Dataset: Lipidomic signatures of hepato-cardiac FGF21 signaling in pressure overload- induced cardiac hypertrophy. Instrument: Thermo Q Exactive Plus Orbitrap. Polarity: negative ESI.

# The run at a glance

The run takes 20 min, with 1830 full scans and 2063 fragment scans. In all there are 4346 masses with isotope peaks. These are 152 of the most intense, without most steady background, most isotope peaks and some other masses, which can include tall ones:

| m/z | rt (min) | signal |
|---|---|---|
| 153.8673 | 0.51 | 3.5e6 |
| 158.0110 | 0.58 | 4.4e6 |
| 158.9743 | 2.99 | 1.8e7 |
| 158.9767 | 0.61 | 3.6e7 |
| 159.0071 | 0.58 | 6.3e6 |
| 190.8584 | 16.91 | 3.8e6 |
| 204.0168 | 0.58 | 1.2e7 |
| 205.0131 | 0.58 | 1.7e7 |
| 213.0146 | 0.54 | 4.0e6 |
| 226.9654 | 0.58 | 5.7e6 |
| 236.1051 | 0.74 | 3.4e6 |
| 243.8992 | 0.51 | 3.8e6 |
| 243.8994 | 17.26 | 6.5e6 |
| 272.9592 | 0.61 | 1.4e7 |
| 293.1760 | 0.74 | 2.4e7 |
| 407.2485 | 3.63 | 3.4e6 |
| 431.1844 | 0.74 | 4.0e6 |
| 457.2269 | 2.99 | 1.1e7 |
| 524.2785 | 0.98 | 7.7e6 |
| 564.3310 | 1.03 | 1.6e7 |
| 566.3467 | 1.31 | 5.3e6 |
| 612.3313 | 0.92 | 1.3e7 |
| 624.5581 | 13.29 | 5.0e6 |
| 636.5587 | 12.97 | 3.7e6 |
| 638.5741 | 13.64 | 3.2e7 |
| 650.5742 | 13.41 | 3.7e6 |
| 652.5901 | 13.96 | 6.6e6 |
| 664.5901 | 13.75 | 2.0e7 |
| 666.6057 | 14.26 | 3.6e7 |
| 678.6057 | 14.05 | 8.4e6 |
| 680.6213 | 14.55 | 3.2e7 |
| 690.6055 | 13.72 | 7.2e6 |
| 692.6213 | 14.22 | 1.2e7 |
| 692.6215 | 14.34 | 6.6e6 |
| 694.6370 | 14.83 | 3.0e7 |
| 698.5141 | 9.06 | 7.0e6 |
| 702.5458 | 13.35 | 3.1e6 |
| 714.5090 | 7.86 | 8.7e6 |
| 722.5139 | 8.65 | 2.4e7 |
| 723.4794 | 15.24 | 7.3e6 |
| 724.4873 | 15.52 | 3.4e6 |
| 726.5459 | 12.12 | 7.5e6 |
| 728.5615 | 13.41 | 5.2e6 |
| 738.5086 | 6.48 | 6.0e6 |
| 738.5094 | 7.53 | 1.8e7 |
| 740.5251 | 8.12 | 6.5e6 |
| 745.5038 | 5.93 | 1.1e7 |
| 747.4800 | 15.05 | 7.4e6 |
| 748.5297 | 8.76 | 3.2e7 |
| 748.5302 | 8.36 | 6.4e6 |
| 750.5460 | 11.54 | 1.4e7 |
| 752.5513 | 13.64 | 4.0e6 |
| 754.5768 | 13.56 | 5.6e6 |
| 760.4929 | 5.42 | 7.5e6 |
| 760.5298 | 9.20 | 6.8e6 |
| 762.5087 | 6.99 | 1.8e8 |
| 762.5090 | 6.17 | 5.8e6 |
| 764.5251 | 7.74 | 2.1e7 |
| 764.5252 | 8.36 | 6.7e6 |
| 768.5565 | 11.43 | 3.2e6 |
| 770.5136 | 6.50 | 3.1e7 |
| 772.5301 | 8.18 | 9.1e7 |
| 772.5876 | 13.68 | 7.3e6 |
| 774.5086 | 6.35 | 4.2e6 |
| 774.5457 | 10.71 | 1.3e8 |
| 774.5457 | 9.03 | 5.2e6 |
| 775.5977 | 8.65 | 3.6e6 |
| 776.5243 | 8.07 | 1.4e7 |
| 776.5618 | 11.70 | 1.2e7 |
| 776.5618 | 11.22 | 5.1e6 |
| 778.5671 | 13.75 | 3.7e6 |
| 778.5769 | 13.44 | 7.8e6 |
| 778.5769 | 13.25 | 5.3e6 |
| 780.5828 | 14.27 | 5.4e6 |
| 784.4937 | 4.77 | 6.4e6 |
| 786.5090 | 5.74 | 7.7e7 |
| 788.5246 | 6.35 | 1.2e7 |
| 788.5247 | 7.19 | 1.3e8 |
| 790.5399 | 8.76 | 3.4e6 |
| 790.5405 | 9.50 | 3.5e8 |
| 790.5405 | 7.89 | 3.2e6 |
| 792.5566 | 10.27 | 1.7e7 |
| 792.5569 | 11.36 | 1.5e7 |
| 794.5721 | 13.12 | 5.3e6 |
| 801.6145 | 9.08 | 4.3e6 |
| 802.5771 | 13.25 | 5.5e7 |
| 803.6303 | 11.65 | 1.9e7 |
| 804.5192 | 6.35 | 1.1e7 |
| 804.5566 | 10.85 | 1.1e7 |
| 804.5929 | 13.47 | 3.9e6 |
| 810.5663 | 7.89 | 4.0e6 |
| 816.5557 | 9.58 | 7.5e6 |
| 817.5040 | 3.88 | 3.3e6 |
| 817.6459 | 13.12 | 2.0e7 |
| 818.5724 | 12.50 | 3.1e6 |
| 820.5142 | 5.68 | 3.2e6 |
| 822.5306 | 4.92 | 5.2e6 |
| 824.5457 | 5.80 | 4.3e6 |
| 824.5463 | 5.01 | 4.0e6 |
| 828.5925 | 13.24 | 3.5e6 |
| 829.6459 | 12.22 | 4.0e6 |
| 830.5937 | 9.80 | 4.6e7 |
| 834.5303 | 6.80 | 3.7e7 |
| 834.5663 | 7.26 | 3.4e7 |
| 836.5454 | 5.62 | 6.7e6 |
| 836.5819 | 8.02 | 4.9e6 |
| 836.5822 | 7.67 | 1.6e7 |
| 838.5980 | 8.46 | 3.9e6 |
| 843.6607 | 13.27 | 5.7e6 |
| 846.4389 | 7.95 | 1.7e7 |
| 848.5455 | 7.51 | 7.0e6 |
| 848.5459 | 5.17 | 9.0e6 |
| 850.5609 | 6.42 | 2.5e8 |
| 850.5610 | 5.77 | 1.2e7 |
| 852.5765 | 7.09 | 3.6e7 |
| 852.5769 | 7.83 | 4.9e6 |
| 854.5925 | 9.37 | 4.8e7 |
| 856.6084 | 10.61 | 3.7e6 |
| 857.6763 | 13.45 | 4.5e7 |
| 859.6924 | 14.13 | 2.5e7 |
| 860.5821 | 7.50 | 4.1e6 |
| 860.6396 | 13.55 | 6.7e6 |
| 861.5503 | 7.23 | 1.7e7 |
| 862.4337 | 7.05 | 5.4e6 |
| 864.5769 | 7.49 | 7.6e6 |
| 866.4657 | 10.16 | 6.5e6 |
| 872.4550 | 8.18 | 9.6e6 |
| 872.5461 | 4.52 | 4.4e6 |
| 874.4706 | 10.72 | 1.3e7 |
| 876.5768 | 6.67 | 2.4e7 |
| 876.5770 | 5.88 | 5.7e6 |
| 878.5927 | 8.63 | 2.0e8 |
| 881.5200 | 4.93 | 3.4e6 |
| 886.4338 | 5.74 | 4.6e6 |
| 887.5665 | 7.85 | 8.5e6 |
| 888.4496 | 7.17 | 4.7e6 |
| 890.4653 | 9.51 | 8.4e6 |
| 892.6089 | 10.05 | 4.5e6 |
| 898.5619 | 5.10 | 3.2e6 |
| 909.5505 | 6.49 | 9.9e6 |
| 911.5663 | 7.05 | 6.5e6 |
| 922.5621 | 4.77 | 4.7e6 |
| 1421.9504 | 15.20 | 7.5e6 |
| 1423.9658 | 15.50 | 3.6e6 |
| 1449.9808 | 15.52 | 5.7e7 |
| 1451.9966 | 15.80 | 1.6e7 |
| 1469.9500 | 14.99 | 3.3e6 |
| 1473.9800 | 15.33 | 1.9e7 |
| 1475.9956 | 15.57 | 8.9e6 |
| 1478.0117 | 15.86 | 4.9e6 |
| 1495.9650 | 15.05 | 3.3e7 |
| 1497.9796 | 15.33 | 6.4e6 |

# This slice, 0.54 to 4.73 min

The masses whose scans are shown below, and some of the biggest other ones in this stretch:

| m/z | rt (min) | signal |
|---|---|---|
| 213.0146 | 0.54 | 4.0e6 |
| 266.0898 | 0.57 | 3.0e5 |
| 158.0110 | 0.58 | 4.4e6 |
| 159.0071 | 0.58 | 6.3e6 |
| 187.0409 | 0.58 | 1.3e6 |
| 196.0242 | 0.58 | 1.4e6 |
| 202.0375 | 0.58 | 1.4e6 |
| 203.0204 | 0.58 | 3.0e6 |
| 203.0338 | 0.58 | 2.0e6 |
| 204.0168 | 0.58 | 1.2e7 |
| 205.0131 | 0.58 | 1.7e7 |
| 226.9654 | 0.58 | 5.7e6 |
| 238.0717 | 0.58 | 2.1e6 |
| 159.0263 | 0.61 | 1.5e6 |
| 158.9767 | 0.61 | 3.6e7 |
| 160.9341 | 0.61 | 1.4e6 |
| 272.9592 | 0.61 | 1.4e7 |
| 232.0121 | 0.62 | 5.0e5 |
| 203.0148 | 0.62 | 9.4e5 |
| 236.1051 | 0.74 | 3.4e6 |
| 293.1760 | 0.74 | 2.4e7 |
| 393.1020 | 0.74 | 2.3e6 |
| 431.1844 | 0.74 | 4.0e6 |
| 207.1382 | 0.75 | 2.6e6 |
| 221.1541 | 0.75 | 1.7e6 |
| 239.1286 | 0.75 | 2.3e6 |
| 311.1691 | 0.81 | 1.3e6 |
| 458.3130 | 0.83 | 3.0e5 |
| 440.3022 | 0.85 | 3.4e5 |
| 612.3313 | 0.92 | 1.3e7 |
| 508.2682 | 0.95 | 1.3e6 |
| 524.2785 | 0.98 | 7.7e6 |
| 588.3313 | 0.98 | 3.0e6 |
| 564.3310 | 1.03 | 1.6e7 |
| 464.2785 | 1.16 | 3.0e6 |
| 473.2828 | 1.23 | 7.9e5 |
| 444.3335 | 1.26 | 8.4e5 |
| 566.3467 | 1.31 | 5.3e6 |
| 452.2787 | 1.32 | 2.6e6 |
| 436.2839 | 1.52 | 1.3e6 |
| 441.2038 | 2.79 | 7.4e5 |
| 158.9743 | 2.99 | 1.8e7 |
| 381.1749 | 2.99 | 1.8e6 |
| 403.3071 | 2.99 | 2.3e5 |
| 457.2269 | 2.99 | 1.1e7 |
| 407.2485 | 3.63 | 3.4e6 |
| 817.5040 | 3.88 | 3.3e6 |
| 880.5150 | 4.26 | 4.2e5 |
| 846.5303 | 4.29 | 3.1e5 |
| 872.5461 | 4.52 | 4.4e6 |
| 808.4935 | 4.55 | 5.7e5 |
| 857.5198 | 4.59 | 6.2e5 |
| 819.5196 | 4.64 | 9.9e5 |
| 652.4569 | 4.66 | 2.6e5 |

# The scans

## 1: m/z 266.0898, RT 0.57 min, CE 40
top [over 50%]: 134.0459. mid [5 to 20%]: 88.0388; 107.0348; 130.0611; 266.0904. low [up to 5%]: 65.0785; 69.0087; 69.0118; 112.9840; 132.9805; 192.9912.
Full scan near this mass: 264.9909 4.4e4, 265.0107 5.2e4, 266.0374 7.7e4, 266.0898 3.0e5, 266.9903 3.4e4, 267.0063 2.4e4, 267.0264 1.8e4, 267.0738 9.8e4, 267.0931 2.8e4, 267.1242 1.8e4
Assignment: Mass differences fit C5H8O4 to 134.0459. Tentatively Adenosine, Nc1ncnc2c1ncn2C1OC(CO)C(O)C1O or a related isomer (C10H13N5O4, [M-H]-).
Chance of each structure for C10H13N5O4 [M-H]-: Adenosine, Nc1ncnc2c1ncn2C1OC(CO)C(O)C1O: 0.23; 4-(6-aminopurin-9-yl)-2-(hydroxymethyl)oxolane-3,4-diol, Nc1ncnc2c1ncn2C1(O)COC(CO)C1O: 0.06; 2-(6-aminopurin-9-yl)-5-(hydroxymethyl)oxolane-2,4-diol, Nc1ncnc2c1ncn2C1(O)CC(O)C(CO)O1: 0.03; something else: 0.68

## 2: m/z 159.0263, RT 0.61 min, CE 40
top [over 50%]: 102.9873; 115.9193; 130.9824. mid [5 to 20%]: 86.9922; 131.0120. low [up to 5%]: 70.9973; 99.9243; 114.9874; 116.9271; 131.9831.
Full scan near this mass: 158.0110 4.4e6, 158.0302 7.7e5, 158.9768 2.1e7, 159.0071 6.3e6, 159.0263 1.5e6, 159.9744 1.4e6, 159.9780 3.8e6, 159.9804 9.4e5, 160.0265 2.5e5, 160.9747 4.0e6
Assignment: Reads as inorganic or metal-containing ion. The spectrum may be mixed.

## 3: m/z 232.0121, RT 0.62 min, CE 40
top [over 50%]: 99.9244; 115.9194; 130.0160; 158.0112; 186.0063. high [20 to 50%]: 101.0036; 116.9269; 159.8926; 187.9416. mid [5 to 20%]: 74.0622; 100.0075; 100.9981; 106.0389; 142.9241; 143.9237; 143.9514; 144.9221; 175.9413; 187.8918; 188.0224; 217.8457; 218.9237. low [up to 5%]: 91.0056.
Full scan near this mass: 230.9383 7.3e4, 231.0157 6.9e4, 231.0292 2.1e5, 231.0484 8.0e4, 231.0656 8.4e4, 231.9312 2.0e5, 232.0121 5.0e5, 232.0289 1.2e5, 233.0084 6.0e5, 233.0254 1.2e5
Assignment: Reads as inorganic or metal-containing ion.

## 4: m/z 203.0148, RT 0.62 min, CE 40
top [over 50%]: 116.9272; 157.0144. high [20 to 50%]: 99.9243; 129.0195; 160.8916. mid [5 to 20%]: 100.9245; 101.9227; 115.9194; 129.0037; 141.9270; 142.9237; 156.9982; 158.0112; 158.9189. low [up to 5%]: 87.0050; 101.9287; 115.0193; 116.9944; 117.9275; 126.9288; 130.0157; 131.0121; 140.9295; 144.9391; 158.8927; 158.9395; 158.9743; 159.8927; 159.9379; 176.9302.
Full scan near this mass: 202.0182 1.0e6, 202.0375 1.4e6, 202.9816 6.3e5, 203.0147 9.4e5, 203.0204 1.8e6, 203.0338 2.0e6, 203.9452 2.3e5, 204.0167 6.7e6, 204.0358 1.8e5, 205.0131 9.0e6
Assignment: Reads as inorganic or metal-containing ion. A better scan would help confirm this. The spectrum may be mixed.

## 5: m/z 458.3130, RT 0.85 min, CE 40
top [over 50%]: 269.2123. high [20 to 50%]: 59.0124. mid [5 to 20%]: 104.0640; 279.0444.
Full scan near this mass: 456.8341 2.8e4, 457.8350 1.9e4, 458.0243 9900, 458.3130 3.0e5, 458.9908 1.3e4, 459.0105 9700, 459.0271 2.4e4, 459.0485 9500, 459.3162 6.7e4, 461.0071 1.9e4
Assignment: Ion formula C24H44NO7-; adduct and structure open.

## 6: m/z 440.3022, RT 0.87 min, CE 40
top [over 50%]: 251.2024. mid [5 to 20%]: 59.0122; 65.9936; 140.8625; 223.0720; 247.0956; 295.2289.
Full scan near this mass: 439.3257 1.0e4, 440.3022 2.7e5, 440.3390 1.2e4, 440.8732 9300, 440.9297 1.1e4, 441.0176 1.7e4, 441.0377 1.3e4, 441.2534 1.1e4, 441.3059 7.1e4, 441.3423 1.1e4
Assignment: Best ion formula, uncertain: C24H42NO6-. Another ion of the same compound would help confirm this.

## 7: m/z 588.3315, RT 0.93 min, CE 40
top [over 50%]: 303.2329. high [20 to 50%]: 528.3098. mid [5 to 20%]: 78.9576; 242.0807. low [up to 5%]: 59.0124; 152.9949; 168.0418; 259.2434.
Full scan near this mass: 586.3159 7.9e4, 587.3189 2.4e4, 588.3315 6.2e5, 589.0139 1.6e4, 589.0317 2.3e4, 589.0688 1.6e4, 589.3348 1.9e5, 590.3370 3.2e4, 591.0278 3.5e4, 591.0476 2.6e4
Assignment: LPC 20:4, C28H50NO7P, [M+HCOO]-; lysophosphatidylcholine by its class-specific fragments.

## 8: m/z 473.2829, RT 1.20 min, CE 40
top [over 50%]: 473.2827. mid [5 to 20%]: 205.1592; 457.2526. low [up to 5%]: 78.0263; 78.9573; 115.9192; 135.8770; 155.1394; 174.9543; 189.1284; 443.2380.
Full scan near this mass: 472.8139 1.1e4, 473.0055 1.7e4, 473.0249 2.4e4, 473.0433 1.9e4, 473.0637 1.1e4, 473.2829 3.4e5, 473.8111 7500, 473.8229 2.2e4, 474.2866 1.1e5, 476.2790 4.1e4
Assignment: Ion C28H42O4P-, likely [M-H]- of C28H43O4P; structure open.
Chance of each structure for C28H43O4P [M-H]-: bis(2,4-ditert-butylphenyl) hydrogen phosphate, CC(C)(C)c1ccc(OP(=O)(O)Oc2ccc(C(C)(C)C)cc2C(C)(C)C)c(C(C)(C)C)c1: 0.44; bis(3,5-ditert-butyl-4-hydroxyphenyl)phosphinic acid, CC(C)(C)c1cc(P(=O)(O)c2cc(C(C)(C)C)c(O)c(C(C)(C)C)c2)cc(C(C)(C)C)c1O: 0.11; bis(3,5-ditert-butylphenyl) hydrogen phosphate, CC(C)(C)c1cc(OP(=O)(O)Oc2cc(C(C)(C)C)cc(C(C)(C)C)c2)cc(C(C)(C)C)c1: 0.04; something else: 0.41

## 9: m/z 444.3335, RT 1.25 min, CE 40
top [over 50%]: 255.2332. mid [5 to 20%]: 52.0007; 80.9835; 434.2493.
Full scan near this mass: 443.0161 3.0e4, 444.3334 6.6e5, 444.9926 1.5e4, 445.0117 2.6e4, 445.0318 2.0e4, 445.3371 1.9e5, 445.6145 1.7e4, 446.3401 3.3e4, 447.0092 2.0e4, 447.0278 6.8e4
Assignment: Ion formula C24H46NO6-; adduct and structure open.

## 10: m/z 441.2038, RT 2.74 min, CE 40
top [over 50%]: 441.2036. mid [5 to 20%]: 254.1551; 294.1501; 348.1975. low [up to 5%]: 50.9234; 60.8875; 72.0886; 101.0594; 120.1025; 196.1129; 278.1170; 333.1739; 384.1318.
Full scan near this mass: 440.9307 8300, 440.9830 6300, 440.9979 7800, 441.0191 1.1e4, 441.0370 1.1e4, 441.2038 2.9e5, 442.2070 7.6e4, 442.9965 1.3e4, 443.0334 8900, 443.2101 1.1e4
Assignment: Formula only (level 4): C24H30N2O6, [M-H]-.

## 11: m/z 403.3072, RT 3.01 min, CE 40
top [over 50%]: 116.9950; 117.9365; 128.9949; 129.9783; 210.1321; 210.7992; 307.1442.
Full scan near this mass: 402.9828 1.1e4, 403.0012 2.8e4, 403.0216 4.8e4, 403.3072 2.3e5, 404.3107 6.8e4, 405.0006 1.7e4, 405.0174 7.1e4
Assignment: Best ion formula, uncertain: C22H43O6-. Some main peaks are unassigned, so the spectrum may be mixed.

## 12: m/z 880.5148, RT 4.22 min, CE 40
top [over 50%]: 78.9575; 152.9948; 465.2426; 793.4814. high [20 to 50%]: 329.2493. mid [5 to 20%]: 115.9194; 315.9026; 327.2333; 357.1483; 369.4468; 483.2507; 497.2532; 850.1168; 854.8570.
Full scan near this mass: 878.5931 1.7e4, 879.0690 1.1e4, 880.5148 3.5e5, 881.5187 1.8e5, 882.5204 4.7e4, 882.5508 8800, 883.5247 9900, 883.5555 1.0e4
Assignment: Level 3: PS 22:5_22:6 | C50H76NO10P | [M-H]-. Chain lengths come from the fragments; sn-positions and double-bond positions are open.

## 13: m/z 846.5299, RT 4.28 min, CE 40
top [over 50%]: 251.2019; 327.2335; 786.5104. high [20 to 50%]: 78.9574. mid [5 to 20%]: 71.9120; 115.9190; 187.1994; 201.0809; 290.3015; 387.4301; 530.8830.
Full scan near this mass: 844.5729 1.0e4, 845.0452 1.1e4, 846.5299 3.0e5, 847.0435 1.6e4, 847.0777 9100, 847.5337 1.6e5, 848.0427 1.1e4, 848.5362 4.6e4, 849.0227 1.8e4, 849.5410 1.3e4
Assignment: phosphatidylcholine; PC 16:2_22:6; C46H76NO8P; [M+HCOO]-. Chain lengths come from the fragments; sn-positions and double-bond positions are open.

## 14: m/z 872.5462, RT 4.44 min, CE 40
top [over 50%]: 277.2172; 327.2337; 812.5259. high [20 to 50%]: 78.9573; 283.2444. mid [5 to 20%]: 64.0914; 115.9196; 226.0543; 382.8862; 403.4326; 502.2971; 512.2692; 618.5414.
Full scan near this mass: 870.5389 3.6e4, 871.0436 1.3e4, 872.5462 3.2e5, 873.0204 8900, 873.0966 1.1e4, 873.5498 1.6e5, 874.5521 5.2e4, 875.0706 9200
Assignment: [M+HCOO]- of PC 18:3_22:6, C48H78NO8P (rule-based lipid annotation). Chain lengths come from the fragments; sn-positions and double-bond positions are open.

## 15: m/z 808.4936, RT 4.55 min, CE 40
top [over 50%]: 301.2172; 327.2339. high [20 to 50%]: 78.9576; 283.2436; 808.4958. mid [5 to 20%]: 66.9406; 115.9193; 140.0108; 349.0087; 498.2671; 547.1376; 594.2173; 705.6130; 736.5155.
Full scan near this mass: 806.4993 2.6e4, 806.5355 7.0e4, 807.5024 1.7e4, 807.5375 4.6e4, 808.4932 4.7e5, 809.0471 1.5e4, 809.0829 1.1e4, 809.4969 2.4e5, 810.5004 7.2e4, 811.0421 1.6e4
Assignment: The fragments point to phosphatidylethanolamine: PE 20:5_22:6, C47H72NO8P, [M-H]-. Double-bond positions are not determined.

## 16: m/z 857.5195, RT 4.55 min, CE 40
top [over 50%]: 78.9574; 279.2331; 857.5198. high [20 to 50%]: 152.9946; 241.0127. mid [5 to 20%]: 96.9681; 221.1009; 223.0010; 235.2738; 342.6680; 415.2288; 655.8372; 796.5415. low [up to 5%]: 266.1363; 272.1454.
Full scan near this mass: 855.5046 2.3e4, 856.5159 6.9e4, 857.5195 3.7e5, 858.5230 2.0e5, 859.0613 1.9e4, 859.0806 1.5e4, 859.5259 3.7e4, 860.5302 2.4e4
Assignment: Level 3: PI 18:2_18:2 | C45H79O13P | [M-H]-.

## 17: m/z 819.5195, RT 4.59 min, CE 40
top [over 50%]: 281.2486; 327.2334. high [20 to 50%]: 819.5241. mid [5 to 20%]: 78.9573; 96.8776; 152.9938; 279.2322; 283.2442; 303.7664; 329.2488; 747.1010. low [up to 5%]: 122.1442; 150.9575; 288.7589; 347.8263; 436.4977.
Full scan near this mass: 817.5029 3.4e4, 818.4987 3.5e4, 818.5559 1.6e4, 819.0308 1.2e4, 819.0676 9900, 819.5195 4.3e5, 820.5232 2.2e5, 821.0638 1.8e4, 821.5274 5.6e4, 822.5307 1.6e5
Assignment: Ion C46H76O10P-, likely [M-H]- of C46H77O10P; structure open.

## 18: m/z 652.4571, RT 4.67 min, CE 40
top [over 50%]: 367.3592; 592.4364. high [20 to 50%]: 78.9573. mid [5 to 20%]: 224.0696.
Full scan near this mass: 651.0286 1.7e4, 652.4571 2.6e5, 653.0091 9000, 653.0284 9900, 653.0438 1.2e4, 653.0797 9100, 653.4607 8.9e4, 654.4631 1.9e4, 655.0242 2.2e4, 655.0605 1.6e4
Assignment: Ion formula C33H67NO9P-; adduct and structure open.

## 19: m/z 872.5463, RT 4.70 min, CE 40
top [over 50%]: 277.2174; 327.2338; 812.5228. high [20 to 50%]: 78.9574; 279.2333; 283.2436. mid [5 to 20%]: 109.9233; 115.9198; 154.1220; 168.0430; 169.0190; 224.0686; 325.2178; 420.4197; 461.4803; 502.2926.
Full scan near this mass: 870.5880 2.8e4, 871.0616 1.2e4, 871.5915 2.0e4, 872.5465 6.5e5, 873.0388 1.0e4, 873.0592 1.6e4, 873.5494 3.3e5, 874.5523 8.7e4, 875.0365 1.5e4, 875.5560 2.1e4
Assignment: phosphatidylcholine; PC 18:3_22:6; C48H78NO8P; [M+HCOO]-.

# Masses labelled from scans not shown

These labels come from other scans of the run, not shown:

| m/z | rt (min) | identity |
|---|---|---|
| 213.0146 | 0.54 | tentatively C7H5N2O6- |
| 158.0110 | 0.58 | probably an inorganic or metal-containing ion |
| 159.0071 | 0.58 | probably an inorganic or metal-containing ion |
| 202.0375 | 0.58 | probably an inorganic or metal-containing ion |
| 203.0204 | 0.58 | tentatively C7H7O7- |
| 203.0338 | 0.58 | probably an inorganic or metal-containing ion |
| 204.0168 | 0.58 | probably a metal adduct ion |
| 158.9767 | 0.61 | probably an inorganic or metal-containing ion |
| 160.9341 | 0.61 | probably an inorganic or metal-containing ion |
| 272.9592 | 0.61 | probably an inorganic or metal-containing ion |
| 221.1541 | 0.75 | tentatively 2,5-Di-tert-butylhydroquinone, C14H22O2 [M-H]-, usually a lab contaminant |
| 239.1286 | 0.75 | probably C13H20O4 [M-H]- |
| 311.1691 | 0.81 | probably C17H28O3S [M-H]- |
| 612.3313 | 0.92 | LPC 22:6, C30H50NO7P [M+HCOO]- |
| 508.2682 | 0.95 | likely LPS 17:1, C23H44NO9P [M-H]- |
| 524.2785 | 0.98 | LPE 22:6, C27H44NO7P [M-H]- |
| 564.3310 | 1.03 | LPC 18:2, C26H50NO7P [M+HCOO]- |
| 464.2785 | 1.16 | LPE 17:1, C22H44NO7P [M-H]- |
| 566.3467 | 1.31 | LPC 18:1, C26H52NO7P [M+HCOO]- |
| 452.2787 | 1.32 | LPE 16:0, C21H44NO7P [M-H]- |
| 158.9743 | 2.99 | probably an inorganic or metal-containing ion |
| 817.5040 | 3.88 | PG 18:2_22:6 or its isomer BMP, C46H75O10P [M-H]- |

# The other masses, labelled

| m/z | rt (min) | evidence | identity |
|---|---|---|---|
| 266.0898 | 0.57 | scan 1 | tentatively Adenosine or an isomer, C10H13N5O4 [M-H]- |
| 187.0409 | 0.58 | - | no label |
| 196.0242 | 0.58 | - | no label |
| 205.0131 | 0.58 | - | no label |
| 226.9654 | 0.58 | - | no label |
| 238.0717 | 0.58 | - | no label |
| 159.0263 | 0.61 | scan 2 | probably an inorganic or metal-containing ion |
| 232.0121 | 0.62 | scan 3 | probably an inorganic or metal-containing ion |
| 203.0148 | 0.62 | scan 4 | probably an inorganic or metal-containing ion |
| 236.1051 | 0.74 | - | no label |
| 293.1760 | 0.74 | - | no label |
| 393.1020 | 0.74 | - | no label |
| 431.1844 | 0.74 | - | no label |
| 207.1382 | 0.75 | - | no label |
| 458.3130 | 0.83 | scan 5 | C24H44NO7- |
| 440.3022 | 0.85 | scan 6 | tentatively C24H42NO6- |
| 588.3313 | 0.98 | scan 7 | LPC 20:4, C28H50NO7P [M+HCOO]- |
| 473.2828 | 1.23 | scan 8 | probably C28H43O4P [M-H]- |
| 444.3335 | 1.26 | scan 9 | C24H46NO6- |
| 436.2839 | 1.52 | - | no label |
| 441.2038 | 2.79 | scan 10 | probably C24H30N2O6 [M-H]- |
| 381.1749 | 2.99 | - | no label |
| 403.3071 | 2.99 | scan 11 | tentatively C22H43O6- (the spectrum may be mixed) |
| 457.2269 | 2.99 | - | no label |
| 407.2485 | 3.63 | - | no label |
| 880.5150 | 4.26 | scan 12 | PS 22:5_22:6, C50H76NO10P [M-H]- |
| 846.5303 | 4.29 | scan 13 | PC 16:2_22:6, C46H76NO8P [M+HCOO]- |
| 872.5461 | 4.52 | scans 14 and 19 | PC 18:3_22:6, C48H78NO8P [M+HCOO]- |
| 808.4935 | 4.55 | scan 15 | PE 20:5_22:6, C47H72NO8P [M-H]- |
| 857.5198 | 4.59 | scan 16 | PI 18:2_18:2, C45H79O13P [M-H]- |
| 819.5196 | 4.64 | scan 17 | probably C46H77O10P [M-H]- |
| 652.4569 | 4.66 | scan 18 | probably C33H67NO9P- |